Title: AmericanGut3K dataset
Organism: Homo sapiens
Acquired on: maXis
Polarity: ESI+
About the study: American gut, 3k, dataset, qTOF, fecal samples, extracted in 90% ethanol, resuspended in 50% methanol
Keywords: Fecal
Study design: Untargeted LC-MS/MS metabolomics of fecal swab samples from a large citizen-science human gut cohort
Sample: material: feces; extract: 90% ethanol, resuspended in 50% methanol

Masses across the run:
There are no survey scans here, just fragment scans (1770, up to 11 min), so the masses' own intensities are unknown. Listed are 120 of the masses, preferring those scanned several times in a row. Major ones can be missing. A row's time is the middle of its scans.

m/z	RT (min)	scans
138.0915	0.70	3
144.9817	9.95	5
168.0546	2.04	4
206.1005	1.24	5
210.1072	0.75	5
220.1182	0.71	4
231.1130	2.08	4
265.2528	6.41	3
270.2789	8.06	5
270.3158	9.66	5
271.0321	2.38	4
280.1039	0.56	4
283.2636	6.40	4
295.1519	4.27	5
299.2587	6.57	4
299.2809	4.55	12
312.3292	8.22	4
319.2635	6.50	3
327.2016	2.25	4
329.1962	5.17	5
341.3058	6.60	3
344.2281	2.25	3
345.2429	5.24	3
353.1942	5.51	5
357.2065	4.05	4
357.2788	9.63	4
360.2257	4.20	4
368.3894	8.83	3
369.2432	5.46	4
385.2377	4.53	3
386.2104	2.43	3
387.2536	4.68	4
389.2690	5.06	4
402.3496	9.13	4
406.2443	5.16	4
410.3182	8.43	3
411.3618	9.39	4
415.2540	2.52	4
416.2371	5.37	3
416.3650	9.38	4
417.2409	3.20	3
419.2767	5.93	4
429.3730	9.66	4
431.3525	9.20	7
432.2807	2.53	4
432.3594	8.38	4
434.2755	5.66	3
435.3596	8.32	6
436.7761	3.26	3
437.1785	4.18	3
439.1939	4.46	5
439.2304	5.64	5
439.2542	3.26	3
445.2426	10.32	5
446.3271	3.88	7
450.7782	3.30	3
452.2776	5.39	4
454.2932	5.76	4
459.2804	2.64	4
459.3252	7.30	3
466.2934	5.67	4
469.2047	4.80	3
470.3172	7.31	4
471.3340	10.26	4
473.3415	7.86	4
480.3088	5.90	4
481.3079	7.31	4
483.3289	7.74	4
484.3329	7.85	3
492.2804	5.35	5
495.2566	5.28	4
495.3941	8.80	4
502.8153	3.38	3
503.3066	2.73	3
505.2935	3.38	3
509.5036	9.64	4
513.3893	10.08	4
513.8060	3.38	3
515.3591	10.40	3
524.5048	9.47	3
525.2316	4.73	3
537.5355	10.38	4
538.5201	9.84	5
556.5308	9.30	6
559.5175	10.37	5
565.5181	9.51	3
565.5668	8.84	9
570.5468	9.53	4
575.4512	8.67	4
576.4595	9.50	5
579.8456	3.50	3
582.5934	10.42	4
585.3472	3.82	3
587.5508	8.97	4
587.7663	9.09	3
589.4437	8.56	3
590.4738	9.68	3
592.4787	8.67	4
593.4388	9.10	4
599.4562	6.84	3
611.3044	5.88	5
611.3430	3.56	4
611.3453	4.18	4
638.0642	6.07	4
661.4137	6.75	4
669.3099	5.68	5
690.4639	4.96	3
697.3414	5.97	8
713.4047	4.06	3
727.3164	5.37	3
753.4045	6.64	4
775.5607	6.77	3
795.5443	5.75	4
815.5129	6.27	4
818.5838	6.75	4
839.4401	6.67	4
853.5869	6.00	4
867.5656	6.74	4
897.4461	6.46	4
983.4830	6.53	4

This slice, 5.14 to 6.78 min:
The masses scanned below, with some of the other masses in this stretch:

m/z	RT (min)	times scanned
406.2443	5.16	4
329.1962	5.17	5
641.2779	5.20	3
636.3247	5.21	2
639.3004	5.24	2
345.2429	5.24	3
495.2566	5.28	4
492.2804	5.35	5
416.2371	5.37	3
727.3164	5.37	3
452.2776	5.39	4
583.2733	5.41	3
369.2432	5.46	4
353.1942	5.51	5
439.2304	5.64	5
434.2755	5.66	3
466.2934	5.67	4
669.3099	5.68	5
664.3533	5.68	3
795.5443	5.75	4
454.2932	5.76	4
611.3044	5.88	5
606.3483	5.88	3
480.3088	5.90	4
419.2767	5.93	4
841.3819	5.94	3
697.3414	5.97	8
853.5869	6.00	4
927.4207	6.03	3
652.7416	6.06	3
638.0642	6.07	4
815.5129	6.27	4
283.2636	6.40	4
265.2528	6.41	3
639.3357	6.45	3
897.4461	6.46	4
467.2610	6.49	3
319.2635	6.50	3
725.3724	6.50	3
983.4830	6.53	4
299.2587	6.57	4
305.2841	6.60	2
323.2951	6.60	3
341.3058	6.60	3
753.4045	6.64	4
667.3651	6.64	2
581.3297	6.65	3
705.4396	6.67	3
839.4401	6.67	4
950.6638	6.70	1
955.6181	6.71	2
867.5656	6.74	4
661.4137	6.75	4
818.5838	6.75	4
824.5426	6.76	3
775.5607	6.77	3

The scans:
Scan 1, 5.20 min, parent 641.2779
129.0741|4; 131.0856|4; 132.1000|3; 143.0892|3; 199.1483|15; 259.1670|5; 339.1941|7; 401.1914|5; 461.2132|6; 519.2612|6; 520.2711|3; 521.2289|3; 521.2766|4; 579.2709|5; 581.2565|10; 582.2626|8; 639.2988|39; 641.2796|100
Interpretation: Precursor loses C2H4O2 to 581.2565, C6H12O6 to 461.2132. By mass alone: 131.0856 C10H11+. No confident formula. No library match.

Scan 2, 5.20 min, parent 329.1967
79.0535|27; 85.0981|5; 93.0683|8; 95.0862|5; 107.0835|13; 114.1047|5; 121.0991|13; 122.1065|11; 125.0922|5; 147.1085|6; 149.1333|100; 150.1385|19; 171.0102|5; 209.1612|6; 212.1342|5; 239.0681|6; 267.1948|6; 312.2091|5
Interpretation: C17H29O6+; most likely C17H28O6 as [M+H]+. No structure assigned. A better scan would help confirm this. (p = 0.87).
Annotated peaks:
  79.0535: C6H7+
  95.0862: C7H11+
  149.1333: C11H17+
  267.1948: C16H27O3+

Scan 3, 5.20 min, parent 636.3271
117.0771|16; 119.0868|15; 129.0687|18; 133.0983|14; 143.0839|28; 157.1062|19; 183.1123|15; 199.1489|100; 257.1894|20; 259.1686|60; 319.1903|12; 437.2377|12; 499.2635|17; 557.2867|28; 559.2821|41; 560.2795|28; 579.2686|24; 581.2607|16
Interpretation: No confident formula. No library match.

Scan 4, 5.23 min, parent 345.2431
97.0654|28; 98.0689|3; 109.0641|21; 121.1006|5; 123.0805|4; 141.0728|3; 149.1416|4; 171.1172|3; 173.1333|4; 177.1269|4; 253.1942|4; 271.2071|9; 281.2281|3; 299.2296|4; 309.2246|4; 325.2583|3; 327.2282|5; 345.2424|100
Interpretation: C22H33O3+; most likely C22H32O3 as [M+H]+. No structure assigned. (p = 0.75). Class: Steroids and steroid derivatives. A better scan would help confirm this.
Annotated peaks:
  97.0654: C6H9O+
  109.0641: C7H9O+
  121.1006: C9H13+
  123.0805: C8H11O+
  171.1172: C13H15+
  173.1333: C13H17+
  177.1269: C12H17O+
  253.1942: C19H25+
  345.2424: precursor
Structure candidates for C22H32O3 [M+H]+, most likely first:
  CC1CC2C3CCC4=CC(=O)CCC4(C)C3CCC2(C)C1C(=O)CO (8%)
  3-oxo-23,24-bisnor-4-cholenoate, CC(C(=O)O)C1CCC2C3CCC4=CC(=O)CCC4(C)C3CCC12C (7%)
  Testosterone propionate, CCC(=O)OC1CCC2C3CCC4=CC(=O)CCC4(C)C3CCC12C (7%)
  other (78%)

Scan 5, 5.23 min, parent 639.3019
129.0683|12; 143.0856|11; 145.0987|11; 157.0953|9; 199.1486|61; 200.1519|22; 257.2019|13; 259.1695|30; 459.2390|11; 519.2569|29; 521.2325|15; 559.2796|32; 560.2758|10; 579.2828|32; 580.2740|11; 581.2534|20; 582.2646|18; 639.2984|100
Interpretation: Tentative composition C30H48NaO13+. A better scan would help confirm this.

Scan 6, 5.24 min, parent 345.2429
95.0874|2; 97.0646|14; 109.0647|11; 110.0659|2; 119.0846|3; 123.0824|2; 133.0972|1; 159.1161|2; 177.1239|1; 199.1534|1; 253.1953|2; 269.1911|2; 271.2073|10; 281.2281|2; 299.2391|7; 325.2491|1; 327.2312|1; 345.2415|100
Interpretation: Ion formula C22H33O3+; adduct and structure open. (p = 0.98). Class: Steroids and steroid derivatives. A better scan would help confirm this.
Annotated peaks:
  97.0646: C6H9O+
  109.0647: C7H9O+
  119.0846: C9H11+
  159.1161: C12H15+
  253.1953: C19H25+
  327.2312: C22H31O2+
  345.2415: precursor
Structure candidates for C22H32O3 [M+H]+, most likely first:
  3-oxo-23,24-bisnor-4-cholenoate, CC(C(=O)O)C1CCC2C3CCC4=CC(=O)CCC4(C)C3CCC12C (10%)
  CC12CCC(=O)C=C1CCC1(C)C2CCC2(C)C(C(=O)CO)CCC21 (10%)
  Testosterone propionate, CCC(=O)OC1CCC2C3CCC4=CC(=O)CCC4(C)C3CCC12C (5%)
  COCC(=O)C1CCC2C3CCC4=CC(=O)CCC4(C)C3CCC12C (4%)
  other (71%)

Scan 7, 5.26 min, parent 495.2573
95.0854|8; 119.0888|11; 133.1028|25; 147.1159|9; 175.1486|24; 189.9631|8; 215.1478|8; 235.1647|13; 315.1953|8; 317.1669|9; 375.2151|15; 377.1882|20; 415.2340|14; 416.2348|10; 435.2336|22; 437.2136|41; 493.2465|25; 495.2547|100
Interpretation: Tentative composition C24H40NaO9+. A better scan would help confirm this.

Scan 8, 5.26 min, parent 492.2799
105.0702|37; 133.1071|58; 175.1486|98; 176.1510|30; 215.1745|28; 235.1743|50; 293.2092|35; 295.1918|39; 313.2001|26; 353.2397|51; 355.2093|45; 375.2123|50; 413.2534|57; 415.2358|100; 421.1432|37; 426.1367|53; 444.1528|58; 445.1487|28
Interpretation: Ion formula C23H42NO10+; adduct and structure open. A better scan would help confirm this.

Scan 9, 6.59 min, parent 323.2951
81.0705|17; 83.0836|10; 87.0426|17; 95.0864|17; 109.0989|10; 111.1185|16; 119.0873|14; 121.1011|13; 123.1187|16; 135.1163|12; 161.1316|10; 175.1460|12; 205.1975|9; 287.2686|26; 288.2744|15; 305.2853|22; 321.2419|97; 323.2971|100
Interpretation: Precursor loses H2O to 305.2853. By mass alone: 135.1163 C10H15+, 121.1011 C9H13+, 81.0705 C6H9+. No confident formula. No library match.

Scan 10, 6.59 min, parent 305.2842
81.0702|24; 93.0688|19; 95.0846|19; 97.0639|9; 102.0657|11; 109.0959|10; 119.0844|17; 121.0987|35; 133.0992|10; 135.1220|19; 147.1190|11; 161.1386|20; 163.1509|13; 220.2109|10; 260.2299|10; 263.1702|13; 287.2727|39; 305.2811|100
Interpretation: Precursor loses H2O to 287.2727. By mass alone: 102.0657 C3H8N3O+, 81.0702 C6H9+. No confident formula. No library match.

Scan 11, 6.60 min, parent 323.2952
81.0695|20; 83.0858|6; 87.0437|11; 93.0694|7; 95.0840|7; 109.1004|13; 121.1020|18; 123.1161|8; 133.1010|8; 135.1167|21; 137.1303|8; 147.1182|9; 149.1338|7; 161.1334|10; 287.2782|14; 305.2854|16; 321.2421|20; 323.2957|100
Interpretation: Ion formula C21H39O2+; adduct and structure open. A better scan would help confirm this. (p = 0.96).
Annotated peaks:
  81.0695: C6H9+
  83.0858: C6H11+
  87.0437: C4H7O2+
  93.0694: C7H9+
  109.1004: C8H13+
  121.1020: C9H13+
  123.1161: C9H15+
  135.1167: C10H15+
  161.1334: C12H17+
  323.2957: precursor

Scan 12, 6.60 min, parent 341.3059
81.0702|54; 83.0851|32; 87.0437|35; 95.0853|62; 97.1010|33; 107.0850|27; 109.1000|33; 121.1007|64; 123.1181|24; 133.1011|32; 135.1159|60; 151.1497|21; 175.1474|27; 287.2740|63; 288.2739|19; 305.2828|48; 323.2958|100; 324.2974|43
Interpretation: C21H41O3+; most likely C21H40O3 as [M+H]+. No structure assigned. (p = 0.96).
Annotated peaks:
  81.0702: C6H9+
  83.0851: C6H11+
  87.0437: C4H7O2+
  95.0853: C7H11+
  97.1010: C7H13+
  107.0850: C8H11+
  121.1007: C9H13+
  135.1159: C10H15+
  175.1474: C13H19+
  287.2740: C21H35+
  305.2828: C21H37O+
Structure candidates for C21H40O3 [M+H]+, most likely first:
  henicosa-12,15-diene-1,2,4-triol, CCCCCC=CCC=CCCCCCCCC(O)CC(O)CO (27%)
  henicosa-12,15-diene-1,2,3-triol, CCCCCC=CCC=CCCCCCCCCC(O)C(O)CO (5%)
  other (68%)

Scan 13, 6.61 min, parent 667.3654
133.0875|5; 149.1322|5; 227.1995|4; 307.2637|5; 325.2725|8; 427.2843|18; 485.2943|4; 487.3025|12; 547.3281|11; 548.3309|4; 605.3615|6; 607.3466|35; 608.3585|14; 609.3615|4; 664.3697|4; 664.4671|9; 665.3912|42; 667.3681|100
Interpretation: Precursor loses C6H12O6 to 487.3025. By mass alone: 149.1322 C11H17+. No confident formula. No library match.

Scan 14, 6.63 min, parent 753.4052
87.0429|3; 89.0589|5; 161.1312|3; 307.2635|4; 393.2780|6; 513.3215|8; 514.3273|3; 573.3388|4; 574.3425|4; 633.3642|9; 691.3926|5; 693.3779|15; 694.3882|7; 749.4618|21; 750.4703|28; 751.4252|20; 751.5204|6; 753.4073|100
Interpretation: No confident formula. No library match.

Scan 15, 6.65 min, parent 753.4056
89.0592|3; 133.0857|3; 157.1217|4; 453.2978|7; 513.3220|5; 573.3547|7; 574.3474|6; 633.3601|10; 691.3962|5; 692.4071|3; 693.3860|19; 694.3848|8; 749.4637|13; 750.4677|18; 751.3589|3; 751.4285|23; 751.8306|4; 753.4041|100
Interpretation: Precursor loses C2H4O2 to 693.3860. By mass alone: 89.0592 C4H9O2+. No confident formula. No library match.

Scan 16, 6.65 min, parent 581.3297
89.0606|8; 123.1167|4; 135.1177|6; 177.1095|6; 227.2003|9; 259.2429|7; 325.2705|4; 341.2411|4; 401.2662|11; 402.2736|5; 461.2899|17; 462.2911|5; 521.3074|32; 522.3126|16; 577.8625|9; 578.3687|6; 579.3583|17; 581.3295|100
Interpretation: Tentative composition C31H49O10+. A better scan would help confirm this.

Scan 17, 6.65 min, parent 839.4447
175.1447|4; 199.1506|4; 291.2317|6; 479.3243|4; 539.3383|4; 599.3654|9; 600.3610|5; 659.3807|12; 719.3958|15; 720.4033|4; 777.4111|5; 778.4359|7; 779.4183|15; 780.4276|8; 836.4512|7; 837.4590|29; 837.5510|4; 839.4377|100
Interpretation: Precursor loses C6H12O6 to 659.3807. No confident formula. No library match.

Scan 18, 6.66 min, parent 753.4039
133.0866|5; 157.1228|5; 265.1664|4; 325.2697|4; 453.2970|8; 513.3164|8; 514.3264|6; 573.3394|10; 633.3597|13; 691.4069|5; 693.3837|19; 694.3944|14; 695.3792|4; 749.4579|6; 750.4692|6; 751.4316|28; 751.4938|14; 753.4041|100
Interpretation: Precursor loses C2H4O2 to 693.3837, C6H12O6 to 573.3394. By mass alone: 157.1228 C9H17O2+. No confident formula. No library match.

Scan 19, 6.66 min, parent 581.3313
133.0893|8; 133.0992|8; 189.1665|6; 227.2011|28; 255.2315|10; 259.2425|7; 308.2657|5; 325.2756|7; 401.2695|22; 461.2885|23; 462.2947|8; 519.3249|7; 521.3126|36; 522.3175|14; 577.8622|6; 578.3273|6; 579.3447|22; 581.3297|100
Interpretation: Tentative composition C31H49O10+. A better scan would help confirm this. (p = 0.74).
Annotated peaks:
  227.2011: C14H27O2+
  255.2315: C16H31O2+
  259.2425: C19H31+
  401.2695: C25H37O4+
  461.2885: C27H41O6+
  521.3126: C29H45O8+
  581.3297: precursor

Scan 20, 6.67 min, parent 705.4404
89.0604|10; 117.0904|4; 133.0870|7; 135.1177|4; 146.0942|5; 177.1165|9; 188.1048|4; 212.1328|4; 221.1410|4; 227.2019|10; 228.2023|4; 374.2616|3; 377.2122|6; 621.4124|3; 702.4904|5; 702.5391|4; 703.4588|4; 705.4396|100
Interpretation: Tentative composition C36H65O13+. A better scan would help confirm this.

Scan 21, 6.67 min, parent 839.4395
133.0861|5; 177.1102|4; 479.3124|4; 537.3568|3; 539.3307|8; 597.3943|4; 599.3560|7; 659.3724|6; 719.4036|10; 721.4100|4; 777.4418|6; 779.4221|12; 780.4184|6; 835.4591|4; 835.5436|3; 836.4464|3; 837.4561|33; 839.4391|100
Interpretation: Tentative composition C41H68NaO16+. A better scan would help confirm this.

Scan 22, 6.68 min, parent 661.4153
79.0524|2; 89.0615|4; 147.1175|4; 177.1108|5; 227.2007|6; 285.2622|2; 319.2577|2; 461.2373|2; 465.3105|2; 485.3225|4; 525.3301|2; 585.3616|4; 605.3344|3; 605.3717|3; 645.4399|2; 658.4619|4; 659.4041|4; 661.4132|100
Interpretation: Tentative composition C34H61O12+. A better scan would help confirm this.

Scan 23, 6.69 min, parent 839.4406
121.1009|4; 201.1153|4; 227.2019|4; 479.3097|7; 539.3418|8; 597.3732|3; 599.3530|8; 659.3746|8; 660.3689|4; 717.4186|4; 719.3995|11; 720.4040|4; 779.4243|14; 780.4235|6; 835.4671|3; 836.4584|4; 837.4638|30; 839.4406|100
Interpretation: Tentative composition C41H68NaO16+. A better scan would help confirm this.

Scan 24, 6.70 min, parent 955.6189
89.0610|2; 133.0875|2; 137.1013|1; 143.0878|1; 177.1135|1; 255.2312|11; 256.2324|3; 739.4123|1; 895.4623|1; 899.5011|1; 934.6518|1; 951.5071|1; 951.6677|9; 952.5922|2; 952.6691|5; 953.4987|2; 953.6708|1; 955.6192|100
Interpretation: Ion formula C46H92NaO18+; adduct and structure open. This ion alone may not settle the call.

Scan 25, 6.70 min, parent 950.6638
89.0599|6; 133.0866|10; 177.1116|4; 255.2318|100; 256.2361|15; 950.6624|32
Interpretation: [M+NH4]+ of C46H92O18; probably CCCCCCCCCCCCCC(=O)OCCOCCOCCOCCOCCOCCOCCOCCOCCOCCOCCOCCOCCOCCOCCOCCO or a near isomer. (p = 0.73). Class: Fatty Acyls.
Annotated peaks:
  89.0599: C4H9O2+
  177.1116: C8H17O4+
  255.2318: C16H31O2+
  950.6624: precursor

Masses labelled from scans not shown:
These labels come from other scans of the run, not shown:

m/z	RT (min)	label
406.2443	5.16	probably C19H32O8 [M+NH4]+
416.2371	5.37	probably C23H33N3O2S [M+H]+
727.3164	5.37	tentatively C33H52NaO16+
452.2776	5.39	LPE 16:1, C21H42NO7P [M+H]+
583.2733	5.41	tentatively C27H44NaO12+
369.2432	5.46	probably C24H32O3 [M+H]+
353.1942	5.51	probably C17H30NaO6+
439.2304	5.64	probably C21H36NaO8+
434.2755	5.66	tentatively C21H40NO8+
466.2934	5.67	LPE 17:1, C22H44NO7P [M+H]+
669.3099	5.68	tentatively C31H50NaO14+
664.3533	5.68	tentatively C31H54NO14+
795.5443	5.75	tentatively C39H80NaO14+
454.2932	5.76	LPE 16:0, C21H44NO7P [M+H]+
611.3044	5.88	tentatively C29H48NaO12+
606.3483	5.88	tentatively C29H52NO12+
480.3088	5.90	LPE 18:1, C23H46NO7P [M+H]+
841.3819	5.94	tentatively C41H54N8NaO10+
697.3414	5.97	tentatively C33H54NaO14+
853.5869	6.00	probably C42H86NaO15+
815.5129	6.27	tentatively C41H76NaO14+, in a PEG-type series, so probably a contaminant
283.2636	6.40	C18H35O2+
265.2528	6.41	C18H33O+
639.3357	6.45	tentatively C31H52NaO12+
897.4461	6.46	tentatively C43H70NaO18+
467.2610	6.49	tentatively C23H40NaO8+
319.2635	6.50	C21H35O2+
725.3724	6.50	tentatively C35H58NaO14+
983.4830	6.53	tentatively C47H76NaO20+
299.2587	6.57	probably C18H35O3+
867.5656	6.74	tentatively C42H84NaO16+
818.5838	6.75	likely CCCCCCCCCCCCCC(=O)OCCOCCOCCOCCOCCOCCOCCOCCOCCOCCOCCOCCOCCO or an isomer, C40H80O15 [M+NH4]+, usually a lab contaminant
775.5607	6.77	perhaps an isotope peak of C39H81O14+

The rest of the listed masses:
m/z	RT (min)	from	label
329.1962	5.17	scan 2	probably C17H28O6 [M+H]+
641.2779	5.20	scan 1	no label
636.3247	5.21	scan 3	no label
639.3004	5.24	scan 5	tentatively C30H48NaO13+
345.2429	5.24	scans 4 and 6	probably C22H32O3 [M+H]+
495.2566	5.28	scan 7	tentatively C24H40NaO9+
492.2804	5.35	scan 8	probably C23H42NO10+
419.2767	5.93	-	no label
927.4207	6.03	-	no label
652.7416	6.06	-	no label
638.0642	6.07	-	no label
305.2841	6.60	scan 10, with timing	probably [M+H-2H2O]+ of the molecule that gives 341.3058 (C21H40O3)
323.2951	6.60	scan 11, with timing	probably [M+H-H2O]+ of the molecule that gives 341.3058 (C21H40O3)
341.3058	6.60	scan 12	probably C21H40O3 [M+H]+
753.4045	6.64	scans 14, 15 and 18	no label
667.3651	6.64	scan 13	no label
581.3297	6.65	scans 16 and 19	tentatively C31H49O10+
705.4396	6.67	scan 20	tentatively C36H65O13+, in a PEG-type series, so probably a contaminant
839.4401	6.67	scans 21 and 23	tentatively C41H68NaO16+
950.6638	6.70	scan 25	likely CCCCCCCCCCCCCC(=O)OCCOCCOCCOCCOCCOCCOCCOCCOCCOCCOCCOCCOCCOCCOCCOCCO or an isomer, C46H92O18 [M+NH4]+, usually a lab contaminant
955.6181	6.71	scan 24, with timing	probably [M+Na]+ of the molecule that gives 950.6638 (C46H92O18), usually a lab contaminant
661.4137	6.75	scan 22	tentatively C34H61O12+, in a PEG-type series, so probably a contaminant
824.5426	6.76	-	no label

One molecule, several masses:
- At 6.60 min, 3 masses probably come from one molecule, C21H40O3: 341.3058 [M+H]+, 323.2951 [M+H-H2O]+ and 305.2841 [M+H-2H2O]+.
- At 6.70 min, 2 masses probably come from one molecule, likely CCCCCCCCCCCCCC(=O)OCCOCCOCCOCCOCCOCCOCCOCCOCCOCCOCCOCCOCCOCCOCCOCCO or an isomer (C46H92O18), usually a lab contaminant: 950.6638 [M+NH4]+ and 955.6181 [M+Na]+.